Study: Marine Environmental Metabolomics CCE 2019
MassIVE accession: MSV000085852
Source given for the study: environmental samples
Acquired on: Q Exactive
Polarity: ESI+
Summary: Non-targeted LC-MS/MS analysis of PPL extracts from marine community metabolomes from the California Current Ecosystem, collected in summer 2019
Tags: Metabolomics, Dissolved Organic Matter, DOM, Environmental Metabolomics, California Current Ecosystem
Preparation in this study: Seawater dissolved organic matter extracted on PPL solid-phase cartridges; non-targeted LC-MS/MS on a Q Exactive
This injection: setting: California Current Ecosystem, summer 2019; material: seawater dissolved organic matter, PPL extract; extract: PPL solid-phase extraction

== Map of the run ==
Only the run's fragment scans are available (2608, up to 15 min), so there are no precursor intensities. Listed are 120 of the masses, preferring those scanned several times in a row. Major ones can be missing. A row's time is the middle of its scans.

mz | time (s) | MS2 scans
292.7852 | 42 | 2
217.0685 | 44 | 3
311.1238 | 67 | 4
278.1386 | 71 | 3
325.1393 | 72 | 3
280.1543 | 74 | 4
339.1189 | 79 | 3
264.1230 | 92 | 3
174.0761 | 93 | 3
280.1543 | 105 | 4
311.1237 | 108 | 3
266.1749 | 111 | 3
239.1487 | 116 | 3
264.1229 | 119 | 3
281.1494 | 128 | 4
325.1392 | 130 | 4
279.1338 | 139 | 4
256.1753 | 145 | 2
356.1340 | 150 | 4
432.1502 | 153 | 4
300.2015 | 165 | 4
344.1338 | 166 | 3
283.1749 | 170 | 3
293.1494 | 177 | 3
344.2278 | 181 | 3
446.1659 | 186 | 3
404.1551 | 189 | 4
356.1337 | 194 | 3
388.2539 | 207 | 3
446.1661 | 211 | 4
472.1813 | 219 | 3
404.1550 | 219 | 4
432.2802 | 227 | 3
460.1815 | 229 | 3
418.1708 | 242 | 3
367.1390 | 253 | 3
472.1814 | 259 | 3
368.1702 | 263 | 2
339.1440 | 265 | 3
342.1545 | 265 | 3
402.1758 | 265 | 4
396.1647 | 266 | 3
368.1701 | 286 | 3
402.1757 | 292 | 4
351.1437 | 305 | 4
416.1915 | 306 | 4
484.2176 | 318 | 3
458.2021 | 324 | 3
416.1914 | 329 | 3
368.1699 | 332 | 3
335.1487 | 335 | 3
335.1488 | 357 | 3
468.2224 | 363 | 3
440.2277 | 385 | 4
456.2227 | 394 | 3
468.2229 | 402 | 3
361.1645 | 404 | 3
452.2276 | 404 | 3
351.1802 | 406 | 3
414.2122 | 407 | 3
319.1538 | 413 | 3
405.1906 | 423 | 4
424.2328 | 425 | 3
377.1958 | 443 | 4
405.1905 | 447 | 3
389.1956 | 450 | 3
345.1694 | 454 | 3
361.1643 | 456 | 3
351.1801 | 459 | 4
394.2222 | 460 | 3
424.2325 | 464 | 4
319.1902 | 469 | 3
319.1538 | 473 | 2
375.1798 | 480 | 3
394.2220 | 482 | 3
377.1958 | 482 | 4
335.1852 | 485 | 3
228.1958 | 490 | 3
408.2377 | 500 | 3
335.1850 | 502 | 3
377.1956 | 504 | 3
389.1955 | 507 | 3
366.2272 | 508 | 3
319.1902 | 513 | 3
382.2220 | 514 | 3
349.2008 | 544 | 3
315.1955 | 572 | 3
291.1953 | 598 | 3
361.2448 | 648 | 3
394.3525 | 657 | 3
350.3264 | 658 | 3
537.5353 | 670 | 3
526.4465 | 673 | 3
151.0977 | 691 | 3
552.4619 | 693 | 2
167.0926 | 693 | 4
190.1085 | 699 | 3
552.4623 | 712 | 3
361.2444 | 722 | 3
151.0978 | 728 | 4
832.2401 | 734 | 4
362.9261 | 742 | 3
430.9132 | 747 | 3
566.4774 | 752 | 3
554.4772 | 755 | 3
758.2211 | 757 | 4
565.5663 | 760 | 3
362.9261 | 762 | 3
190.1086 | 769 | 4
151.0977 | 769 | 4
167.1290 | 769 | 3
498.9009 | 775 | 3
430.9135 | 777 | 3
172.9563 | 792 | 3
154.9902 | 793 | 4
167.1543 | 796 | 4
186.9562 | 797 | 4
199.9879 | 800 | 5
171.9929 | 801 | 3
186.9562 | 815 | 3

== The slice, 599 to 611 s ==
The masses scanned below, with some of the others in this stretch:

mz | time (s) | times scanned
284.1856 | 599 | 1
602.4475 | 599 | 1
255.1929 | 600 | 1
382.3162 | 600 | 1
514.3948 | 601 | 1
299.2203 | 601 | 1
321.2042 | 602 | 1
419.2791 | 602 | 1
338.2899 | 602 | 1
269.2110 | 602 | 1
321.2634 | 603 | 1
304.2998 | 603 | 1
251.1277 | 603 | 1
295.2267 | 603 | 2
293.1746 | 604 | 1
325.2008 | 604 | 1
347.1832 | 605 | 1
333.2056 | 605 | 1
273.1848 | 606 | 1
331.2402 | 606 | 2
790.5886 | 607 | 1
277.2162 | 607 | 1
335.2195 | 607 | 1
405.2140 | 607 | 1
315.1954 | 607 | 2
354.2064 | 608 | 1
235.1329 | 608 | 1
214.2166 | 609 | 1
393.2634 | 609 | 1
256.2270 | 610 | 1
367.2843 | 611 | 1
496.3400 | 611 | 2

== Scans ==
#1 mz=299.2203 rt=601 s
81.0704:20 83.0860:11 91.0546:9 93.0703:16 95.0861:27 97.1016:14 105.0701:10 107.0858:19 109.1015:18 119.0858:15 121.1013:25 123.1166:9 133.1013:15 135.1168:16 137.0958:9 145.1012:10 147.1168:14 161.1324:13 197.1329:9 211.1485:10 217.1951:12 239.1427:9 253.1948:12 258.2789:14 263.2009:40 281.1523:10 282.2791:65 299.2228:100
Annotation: Best ion formula, uncertain: C17H31O4+.
Fragment ions:
- 81.0704 = C6H9+
- 83.0860 = C6H11+
- 91.0546 = C7H7+
- 93.0703 = C7H9+
- 95.0861 = C7H11+
- 97.1016 = C7H13+
- 105.0701 = C8H9+
- 107.0858 = C8H11+ (C9H20O4 lost)
- 109.1015 = C8H13+ (C9H18O4 lost)
- 119.0858 = C9H11+
- 121.1013 = C9H13+ (C8H18O4 lost)
- 123.1166 = C9H15+ (C8H16O4 lost)
- 133.1013 = C10H13+
- 135.1168 = C10H15+ (C7H16O4 lost)
- 137.0958 = C9H13O+ (C8H18O3 lost)
- 147.1168 = C11H15+
- 161.1324 = C12H17+
- 197.1329 = C15H17+
- 211.1485 = C16H19+
- 217.1951 = C16H25+
- 263.2009 = C17H27O2+ (2 H2O lost)
- 299.2228 = C17H31O4+ precursor

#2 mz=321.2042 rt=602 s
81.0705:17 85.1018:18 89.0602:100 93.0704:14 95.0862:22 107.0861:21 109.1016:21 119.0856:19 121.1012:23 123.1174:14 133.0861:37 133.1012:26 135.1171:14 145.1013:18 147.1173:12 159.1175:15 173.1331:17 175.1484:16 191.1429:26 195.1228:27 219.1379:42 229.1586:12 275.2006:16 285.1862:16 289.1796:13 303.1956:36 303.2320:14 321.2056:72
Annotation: Mass differences fit H2O to 303.1956, CH4O to 289.1796, CH2O2 to 275.2006. Small ions: 135.1171 C10H15+, 133.1012 C10H13+, 133.0861 C6H13O3+, 123.1174 C9H15+, 121.1012 C9H13+, 119.0856 C9H11+, 109.1016 C8H13+, 107.0861 C8H11+, 95.0862 C7H11+, 93.0704 C7H9+, 89.0602 C4H9O2+, 85.1018 C6H13+, 81.0705 C6H9+. No formula scored well. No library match.

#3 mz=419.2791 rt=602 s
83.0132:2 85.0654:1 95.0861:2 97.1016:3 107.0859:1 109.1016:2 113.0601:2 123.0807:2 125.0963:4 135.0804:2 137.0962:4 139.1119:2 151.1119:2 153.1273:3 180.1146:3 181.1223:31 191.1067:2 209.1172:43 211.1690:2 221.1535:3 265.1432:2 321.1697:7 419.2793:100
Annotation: The ion is C25H39O5+.
Fragment ions:
- 83.0132 = C4H3O2+
- 95.0861 = C7H11+
- 97.1016 = C7H13+
- 109.1016 = C8H13+
- 113.0601 = C6H9O2+
- 123.0807 = C8H11O+
- 125.0963 = C8H13O+
- 135.0804 = C9H11O+
- 137.0962 = C9H13O+
- 139.1119 = C9H15O+
- 151.1119 = C10H15O+
- 153.1273 = C10H17O+
- 181.1223 = C11H17O2+
- 191.1067 = C12H15O2+
- 209.1172 = C12H17O3+
- 211.1690 = C13H23O2+
- 221.1535 = C14H21O2+ (C11H18O3 lost)
- 265.1432 = C15H21O4+ (C10H18O lost)
- 321.1697 = C18H25O5+ (C7H14 lost)
- 419.2793 = C25H39O5+ precursor

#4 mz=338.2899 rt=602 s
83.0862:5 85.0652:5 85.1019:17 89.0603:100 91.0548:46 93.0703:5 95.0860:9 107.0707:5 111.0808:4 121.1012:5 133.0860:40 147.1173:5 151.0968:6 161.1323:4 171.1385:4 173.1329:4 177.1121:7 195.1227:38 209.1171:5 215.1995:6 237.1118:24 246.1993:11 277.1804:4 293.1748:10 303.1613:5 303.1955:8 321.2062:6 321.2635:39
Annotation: Likely formula C17H36O5 ([M+NH4]+, ion C17H40NO5+).
Possible structures for C17H36O5 [M+NH4]+ (probability):
- 2-[2-[2-(2-nonoxyethoxy)ethoxy]ethoxy]ethanol, CCCCCCCCCOCCOCCOCCOCCO, p=33%
- 2-[2-[2-[2-(7-methyloctoxy)ethoxy]ethoxy]ethoxy]ethanol, CC(C)CCCCCCOCCOCCOCCOCCO, p=6%
- something else, p=61%
Fragment ions:
- 83.0862 = C6H11+
- 85.0652 = C5H9O+
- 85.1019 = C6H13+
- 91.0548 = C7H7+
- 93.0703 = C7H9+
- 95.0860 = C7H11+
- 107.0707 = C4H11O3+
- 111.0808 = C7H11O+
- 121.1012 = C9H13+
- 147.1173 = C11H15+
- 151.0968 = C6H15O4+ (C11H25NO lost)
- 161.1323 = C12H17+
- 171.1385 = C10H19O2+
- 195.1227 = C8H19O5+ (C9H21N lost)
- 321.2635 = C17H37O5+ (NH3 lost)

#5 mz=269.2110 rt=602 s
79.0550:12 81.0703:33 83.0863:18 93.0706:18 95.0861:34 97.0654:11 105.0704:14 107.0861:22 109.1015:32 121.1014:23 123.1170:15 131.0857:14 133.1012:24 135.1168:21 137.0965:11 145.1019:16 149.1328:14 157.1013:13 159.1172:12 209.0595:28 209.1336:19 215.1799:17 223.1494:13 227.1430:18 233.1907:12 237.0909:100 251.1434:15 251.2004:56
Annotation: Best ion formula, uncertain: C16H29O3+.
Fragment ions:
- 79.0550 = C6H7+ (C10H22O3 lost)
- 81.0703 = C6H9+ (C10H20O3 lost)
- 83.0863 = C6H11+ (C10H18O3 lost)
- 93.0706 = C7H9+ (C9H20O3 lost)
- 95.0861 = C7H11+ (C9H18O3 lost)
- 97.0654 = C6H9O+ (C10H20O2 lost)
- 105.0704 = C8H9+
- 107.0861 = C8H11+ (C8H18O3 lost)
- 109.1015 = C8H13+ (C8H16O3 lost)
- 121.1014 = C9H13+ (C7H16O3 lost)
- 123.1170 = C9H15+ (C7H14O3 lost)
- 131.0857 = C10H11+
- 133.1012 = C10H13+
- 135.1168 = C10H15+ (C6H14O3 lost)
- 137.0965 = C9H13O+ (C7H16O2 lost)
- 149.1328 = C11H17+ (C5H12O3 lost)
- 215.1799 = C16H23+ (3 H2O lost)
- 233.1907 = C16H25O+ (2 H2O lost)
- 251.2004 = C16H27O2+ (H2O lost)

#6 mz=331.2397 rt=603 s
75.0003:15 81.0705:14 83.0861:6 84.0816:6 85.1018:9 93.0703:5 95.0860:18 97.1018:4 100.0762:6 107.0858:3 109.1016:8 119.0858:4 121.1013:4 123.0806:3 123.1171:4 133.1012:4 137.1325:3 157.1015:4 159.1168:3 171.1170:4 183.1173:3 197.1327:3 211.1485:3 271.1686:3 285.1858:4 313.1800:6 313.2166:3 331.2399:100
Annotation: Small ions: 171.1170 C13H15+, 159.1168 C12H15+, 157.1015 C12H13+, 137.1325 C10H17+, 133.1012 C10H13+, 123.1171 C9H15+, 123.0806 C8H11O+, 121.1013 C9H13+, 119.0858 C9H11+, 109.1016 C8H13+, 107.0858 C8H11+, 100.0762 C5H10NO+, 97.1018 C7H13+, 95.0860 C7H11+, 93.0703 C7H9+, 85.1018 C6H13+, 83.0861 C6H11+, 81.0705 C6H9+. No formula scored well. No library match.

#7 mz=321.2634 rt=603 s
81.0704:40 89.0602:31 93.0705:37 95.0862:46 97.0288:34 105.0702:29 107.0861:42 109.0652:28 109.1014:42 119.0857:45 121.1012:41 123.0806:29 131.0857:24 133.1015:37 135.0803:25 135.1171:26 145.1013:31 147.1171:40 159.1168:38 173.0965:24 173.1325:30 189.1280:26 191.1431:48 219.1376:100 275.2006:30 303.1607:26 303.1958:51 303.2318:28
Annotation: Appears at about the same time as scan 4, and together they fit one molecule, C17H36O5, as [M+NH4]+ there and [M+H]+ here. That would make the ion C17H37O5+.
Possible structures for C17H36O5 [M+H]+ (probability):
- 2-[2-[2-(2-nonoxyethoxy)ethoxy]ethoxy]ethanol, CCCCCCCCCOCCOCCOCCOCCO, p=24%
- something else, p=76%
Fragment ions:
- 81.0704 = C6H9+
- 93.0705 = C7H9+
- 95.0862 = C7H11+
- 97.0288 = C5H5O2+
- 105.0702 = C8H9+
- 107.0861 = C8H11+
- 109.0652 = C7H9O+
- 109.1014 = C8H13+
- 119.0857 = C9H11+
- 121.1012 = C9H13+
- 123.0806 = C8H11O+
- 131.0857 = C10H11+
- 133.1015 = C10H13+
- 135.0803 = C9H11O+
- 135.1171 = C10H15+
- 147.1171 = C11H15+
- 159.1168 = C12H15+
- 173.1325 = C13H17+

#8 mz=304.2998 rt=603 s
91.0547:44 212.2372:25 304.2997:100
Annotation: [M]+ of C21H38N: Benzododecinium, CCCCCCCCCCCC[N+](C)(C)Cc1ccccc1, or an isomer much like it. Likely class: Benzene and substituted derivatives.
Fragment ions:
- 91.0547 = C7H7+
- 212.2372 = C14H30N+ (C7H8 lost)
- 304.2997 = C21H38N+ precursor

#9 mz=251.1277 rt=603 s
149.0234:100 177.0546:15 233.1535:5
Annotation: Likely formula C14H18O4 ([M+H]+, ion C14H19O4+).
Fragment ions:
- 149.0234 = C8H5O3+ (C6H14O lost)
- 177.0546 = C10H9O3+ (C4H10O lost)

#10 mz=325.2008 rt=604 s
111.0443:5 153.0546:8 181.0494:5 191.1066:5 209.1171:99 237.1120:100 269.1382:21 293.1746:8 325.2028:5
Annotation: Likely formula C18H28O5 ([M+H]+, ion C18H29O5+).
Fragment ions:
- 111.0443 = C6H7O2+
- 153.0546 = C8H9O3+ (C10H20O2 lost)
- 181.0494 = C9H9O4+ (C9H20O lost)
- 191.1066 = C12H15O2+ (C6H14O3 lost)
- 209.1171 = C12H17O3+ (C6H12O2 lost)
- 237.1120 = C13H17O4+ (C5H12O lost)
- 269.1382 = C14H21O5+ (C4H8 lost)
- 293.1746 = C17H25O4+ (CH4O lost)
- 325.2028 = C18H29O5+ precursor

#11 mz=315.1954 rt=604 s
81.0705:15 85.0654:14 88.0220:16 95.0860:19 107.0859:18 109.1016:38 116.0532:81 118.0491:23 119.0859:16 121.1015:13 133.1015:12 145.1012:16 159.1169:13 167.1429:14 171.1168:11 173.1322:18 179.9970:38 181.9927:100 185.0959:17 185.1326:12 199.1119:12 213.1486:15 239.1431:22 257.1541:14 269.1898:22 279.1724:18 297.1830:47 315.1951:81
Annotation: The ion is C20H27O3+.
Fragment ions:
- 81.0705 = C6H9+
- 85.0654 = C5H9O+
- 95.0860 = C7H11+
- 107.0859 = C8H11+
- 109.1016 = C8H13+
- 119.0859 = C9H11+ (C11H16O3 lost)
- 121.1015 = C9H13+ (C11H14O3 lost)
- 133.1015 = C10H13+ (C10H14O3 lost)
- 159.1169 = C12H15+ (C8H12O3 lost)
- 167.1429 = C11H19O+ (C9H8O2 lost)
- 171.1168 = C13H15+ (C7H12O3 lost)
- 173.1322 = C13H17+ (C7H10O3 lost)
- 185.0959 = C13H13O+ (C7H14O2 lost)
- 185.1326 = C14H17+ (C6H10O3 lost)
- 199.1119 = C14H15O+ (C6H12O2 lost)
- 213.1486 = C12H21O3+ (C8H6 lost)
- 239.1431 = C17H19O+ (C3H8O2 lost)
- 257.1541 = C17H21O2+ (C3H6O lost)
- 269.1898 = C19H25O+ (CH2O2 lost)
- 315.1951 = C20H27O3+ precursor

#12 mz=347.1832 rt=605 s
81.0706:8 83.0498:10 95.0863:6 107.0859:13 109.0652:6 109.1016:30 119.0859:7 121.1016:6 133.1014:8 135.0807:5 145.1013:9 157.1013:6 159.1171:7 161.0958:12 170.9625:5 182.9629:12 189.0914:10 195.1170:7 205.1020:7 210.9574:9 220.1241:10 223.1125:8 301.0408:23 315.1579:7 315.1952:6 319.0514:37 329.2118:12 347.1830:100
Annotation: Best ion formula, uncertain: C18H28NaO5+. A better scan would help confirm this.
Fragment ions:
- 81.0706 = C6H9+
- 83.0498 = C5H7O+
- 95.0863 = C7H11+
- 107.0859 = C8H11+
- 109.0652 = C7H9O+
- 109.1016 = C8H13+
- 119.0859 = C9H11+
- 121.1016 = C9H13+
- 133.1014 = C10H13+
- 135.0807 = C9H11O+
- 157.1013 = C12H13+
- 159.1171 = C12H15+ (C6H13NaO5 lost)
- 161.0958 = C11H13O+ (C7H15NaO4 lost)
- 189.0914 = C12H13O2+
- 195.1170 = C15H15+
- 205.1020 = C16H13+
- 223.1125 = C16H15O+
- 315.1579 = C17H24NaO4+ (CH4O lost)
- 347.1830 = C18H28NaO5+ precursor

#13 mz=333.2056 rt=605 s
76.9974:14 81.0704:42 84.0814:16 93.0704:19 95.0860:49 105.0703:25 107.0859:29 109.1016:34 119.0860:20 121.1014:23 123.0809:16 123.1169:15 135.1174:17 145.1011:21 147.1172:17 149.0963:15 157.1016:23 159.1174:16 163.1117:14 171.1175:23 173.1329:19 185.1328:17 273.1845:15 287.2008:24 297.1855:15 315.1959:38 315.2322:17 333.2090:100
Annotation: Mass differences fit H2O to 315.1959, 2 H2O to 297.1855, CH2O2 to 287.2008, C2H4O2 to 273.1845. Small ions: 173.1329 C13H17+, 171.1175 C13H15+, 163.1117 C11H15O+, 159.1174 C12H15+, 157.1016 C12H13+, 149.0963 C10H13O+, 147.1172 C11H15+, 135.1174 C10H15+, 123.1169 C9H15+, 123.0809 C8H11O+, 121.1014 C9H13+, 119.0860 C9H11+, 109.1016 C8H13+, 107.0859 C8H11+, 105.0703 C8H9+, 95.0860 C7H11+, 93.0704 C7H9+, 84.0814 C5H10N+, 81.0704 C6H9+. No formula scored well. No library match.

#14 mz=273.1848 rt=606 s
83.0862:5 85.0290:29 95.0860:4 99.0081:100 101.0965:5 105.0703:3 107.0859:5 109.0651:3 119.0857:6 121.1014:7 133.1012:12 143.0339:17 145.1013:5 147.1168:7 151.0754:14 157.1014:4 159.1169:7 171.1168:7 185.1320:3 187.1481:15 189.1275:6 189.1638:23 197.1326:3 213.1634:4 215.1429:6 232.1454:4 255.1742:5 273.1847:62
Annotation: The ion is C18H25O2+.

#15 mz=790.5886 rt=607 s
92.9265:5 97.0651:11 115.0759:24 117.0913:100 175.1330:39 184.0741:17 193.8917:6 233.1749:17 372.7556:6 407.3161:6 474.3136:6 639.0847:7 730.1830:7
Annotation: Likely CC(O)COC(C)COC(C)COC(C)COC(C)COC(C)COC(C)COC(C)COC(C)COC(C)COC(C)COC(C)COC(C)CO (C39H80O14, [M+NH4]+).
Possible structures for C39H80O14 [M+NH4]+ (probability):
- CC(O)COC(C)COC(C)COC(C)COC(C)COC(C)COC(C)COC(C)COC(C)COC(C)COC(C)COC(C)COC(C)CO, p=73%
- something else, p=27%
Fragment ions:
- 97.0651 = C6H9O+
- 115.0759 = C6H11O2+
- 117.0913 = C6H13O2+
- 175.1330 = C9H19O3+
- 233.1749 = C12H25O4+
- 407.3161 = C25H43O4+

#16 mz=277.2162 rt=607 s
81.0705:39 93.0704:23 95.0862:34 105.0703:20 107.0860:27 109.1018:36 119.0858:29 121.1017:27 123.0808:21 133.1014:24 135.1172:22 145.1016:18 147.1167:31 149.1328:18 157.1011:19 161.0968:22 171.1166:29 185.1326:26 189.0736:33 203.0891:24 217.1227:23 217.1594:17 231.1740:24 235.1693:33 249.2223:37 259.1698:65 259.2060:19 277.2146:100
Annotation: The ion is C18H29O2+.
Fragment ions:
- 81.0705 = C6H9+ (C12H20O2 lost)
- 93.0704 = C7H9+ (C11H20O2 lost)
- 95.0862 = C7H11+ (C11H18O2 lost)
- 105.0703 = C8H9+ (C10H20O2 lost)
- 107.0860 = C8H11+ (C10H18O2 lost)
- 109.1018 = C8H13+ (C10H16O2 lost)
- 119.0858 = C9H11+ (C9H18O2 lost)
- 121.1017 = C9H13+ (C9H16O2 lost)
- 123.0808 = C8H11O+ (C10H18O lost)
- 133.1014 = C10H13+ (C8H16O2 lost)
- 135.1172 = C10H15+ (C8H14O2 lost)
- 147.1167 = C11H15+ (C7H14O2 lost)
- 149.1328 = C11H17+ (C7H12O2 lost)
- 161.0968 = C11H13O+ (C7H16O lost)
- 217.1594 = C15H21O+ (C3H8O lost)
- 235.1693 = C15H23O2+ (C3H6 lost)
- 249.2223 = C17H29O+ (CO lost)
- 259.2060 = C18H27O+ (H2O lost)
- 277.2146 = C18H29O2+ precursor

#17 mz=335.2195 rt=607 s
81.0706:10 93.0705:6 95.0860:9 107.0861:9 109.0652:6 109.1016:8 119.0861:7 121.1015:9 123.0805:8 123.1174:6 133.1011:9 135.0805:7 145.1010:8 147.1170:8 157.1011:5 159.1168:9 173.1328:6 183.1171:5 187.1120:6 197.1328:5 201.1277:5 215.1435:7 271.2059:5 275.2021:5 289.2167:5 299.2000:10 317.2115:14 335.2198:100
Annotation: Best ion formula, uncertain: C18H32NaO4+. Another ion of the same compound would help confirm this.
Fragment ions:
- 81.0706 = C6H9+
- 93.0705 = C7H9+
- 95.0860 = C7H11+
- 107.0861 = C8H11+
- 109.0652 = C7H9O+
- 109.1016 = C8H13+
- 119.0861 = C9H11+
- 121.1015 = C9H13+
- 123.0805 = C8H11O+
- 123.1174 = C9H15+
- 133.1011 = C10H13+
- 135.0805 = C9H11O+
- 147.1170 = C11H15+
- 157.1011 = C12H13+
- 159.1168 = C12H15+
- 173.1328 = C13H17+
- 183.1171 = C14H15+
- 197.1328 = C15H17+
- 215.1435 = C15H19O+
- 275.2021 = C18H27O2+
- 335.2198 = C18H32NaO4+ precursor

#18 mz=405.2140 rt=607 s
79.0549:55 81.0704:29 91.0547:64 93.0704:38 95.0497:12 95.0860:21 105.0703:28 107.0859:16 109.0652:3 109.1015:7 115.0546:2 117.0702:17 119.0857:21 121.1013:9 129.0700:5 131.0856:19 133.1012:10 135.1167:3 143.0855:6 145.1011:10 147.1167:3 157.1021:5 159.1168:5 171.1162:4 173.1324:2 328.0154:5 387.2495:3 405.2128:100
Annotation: Small ions: 159.1168 C12H15+, 143.0855 C11H11+, 133.1012 C10H13+, 131.0856 C10H11+, 129.0700 C10H9+, 121.1013 C9H13+, 119.0857 C9H11+, 117.0702 C9H9+, 109.1015 C8H13+, 107.0859 C8H11+, 105.0703 C8H9+, 95.0860 C7H11+, 95.0497 C6H7O+, 93.0704 C7H9+, 91.0547 C7H7+, 81.0704 C6H9+, 79.0549 C6H7+. No formula scored well. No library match.

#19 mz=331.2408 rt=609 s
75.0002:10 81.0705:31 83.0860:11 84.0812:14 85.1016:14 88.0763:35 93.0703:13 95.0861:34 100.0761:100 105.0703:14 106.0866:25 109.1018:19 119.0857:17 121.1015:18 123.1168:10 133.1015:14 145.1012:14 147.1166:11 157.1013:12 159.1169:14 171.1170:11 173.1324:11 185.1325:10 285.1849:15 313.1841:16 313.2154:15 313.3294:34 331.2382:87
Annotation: Small ions: 173.1324 C13H17+, 171.1170 C13H15+, 159.1169 C12H15+, 157.1013 C12H13+, 133.1015 C10H13+, 123.1168 C9H15+, 121.1015 C9H13+, 119.0857 C9H11+, 109.1018 C8H13+, 106.0866 C4H12NO2+, 105.0703 C8H9+, 100.0761 C5H10NO+, 95.0861 C7H11+, 93.0703 C7H9+, 88.0763 C4H10NO+, 85.1016 C6H13+, 84.0812 C5H10N+, 83.0860 C6H11+, 81.0705 C6H9+. No formula scored well. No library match.

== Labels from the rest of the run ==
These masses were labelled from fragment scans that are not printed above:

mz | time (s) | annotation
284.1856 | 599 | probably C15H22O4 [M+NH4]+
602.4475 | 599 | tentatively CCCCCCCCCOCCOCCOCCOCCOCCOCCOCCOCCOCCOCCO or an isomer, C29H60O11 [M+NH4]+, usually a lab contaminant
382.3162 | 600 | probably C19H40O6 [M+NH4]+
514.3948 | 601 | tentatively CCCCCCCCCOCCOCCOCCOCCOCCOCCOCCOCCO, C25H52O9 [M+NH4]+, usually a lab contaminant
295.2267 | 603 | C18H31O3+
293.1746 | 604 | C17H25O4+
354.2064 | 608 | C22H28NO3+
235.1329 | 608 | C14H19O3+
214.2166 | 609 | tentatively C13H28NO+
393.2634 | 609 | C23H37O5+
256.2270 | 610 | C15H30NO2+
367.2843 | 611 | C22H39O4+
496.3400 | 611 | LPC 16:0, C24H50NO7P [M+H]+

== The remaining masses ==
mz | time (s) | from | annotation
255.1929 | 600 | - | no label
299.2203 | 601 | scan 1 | tentatively C17H31O4+
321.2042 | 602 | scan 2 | no label
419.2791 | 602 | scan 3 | C25H39O5+
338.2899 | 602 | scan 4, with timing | probably [M+NH4]+ of the molecule that gives 321.2634 (C17H36O5)
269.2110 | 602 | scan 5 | tentatively C16H29O3+
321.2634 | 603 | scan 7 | probably C17H36O5 [M+H]+
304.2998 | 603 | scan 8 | Benzododecinium or an isomer, C21H38N [M]+, usually a lab contaminant
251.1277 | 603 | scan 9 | probably C14H18O4 [M+H]+
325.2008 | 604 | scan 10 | probably C18H28O5 [M+H]+
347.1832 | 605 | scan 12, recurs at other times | tentatively C18H28NaO5+ (perhaps background, or a peak's tail)
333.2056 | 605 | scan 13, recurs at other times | no label (perhaps background, or a peak's tail)
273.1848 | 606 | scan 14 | probably C18H25O2+
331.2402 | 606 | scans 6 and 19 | no label
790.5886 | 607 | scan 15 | likely CC(O)COC(C)COC(C)COC(C)COC(C)COC(C)COC(C)COC(C)COC(C)COC(C)COC(C)COC(C)COC(C)CO, C39H80O14 [M+NH4]+, usually a lab contaminant
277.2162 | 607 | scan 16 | C18H29O2+
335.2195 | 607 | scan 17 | tentatively C18H32NaO4+
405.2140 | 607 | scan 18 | no label
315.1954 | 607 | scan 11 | C20H27O3+

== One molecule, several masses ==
- At 603 s, 2 masses probably come from one molecule, C17H36O5: 321.2634 [M+H]+ and 338.2899 [M+NH4]+.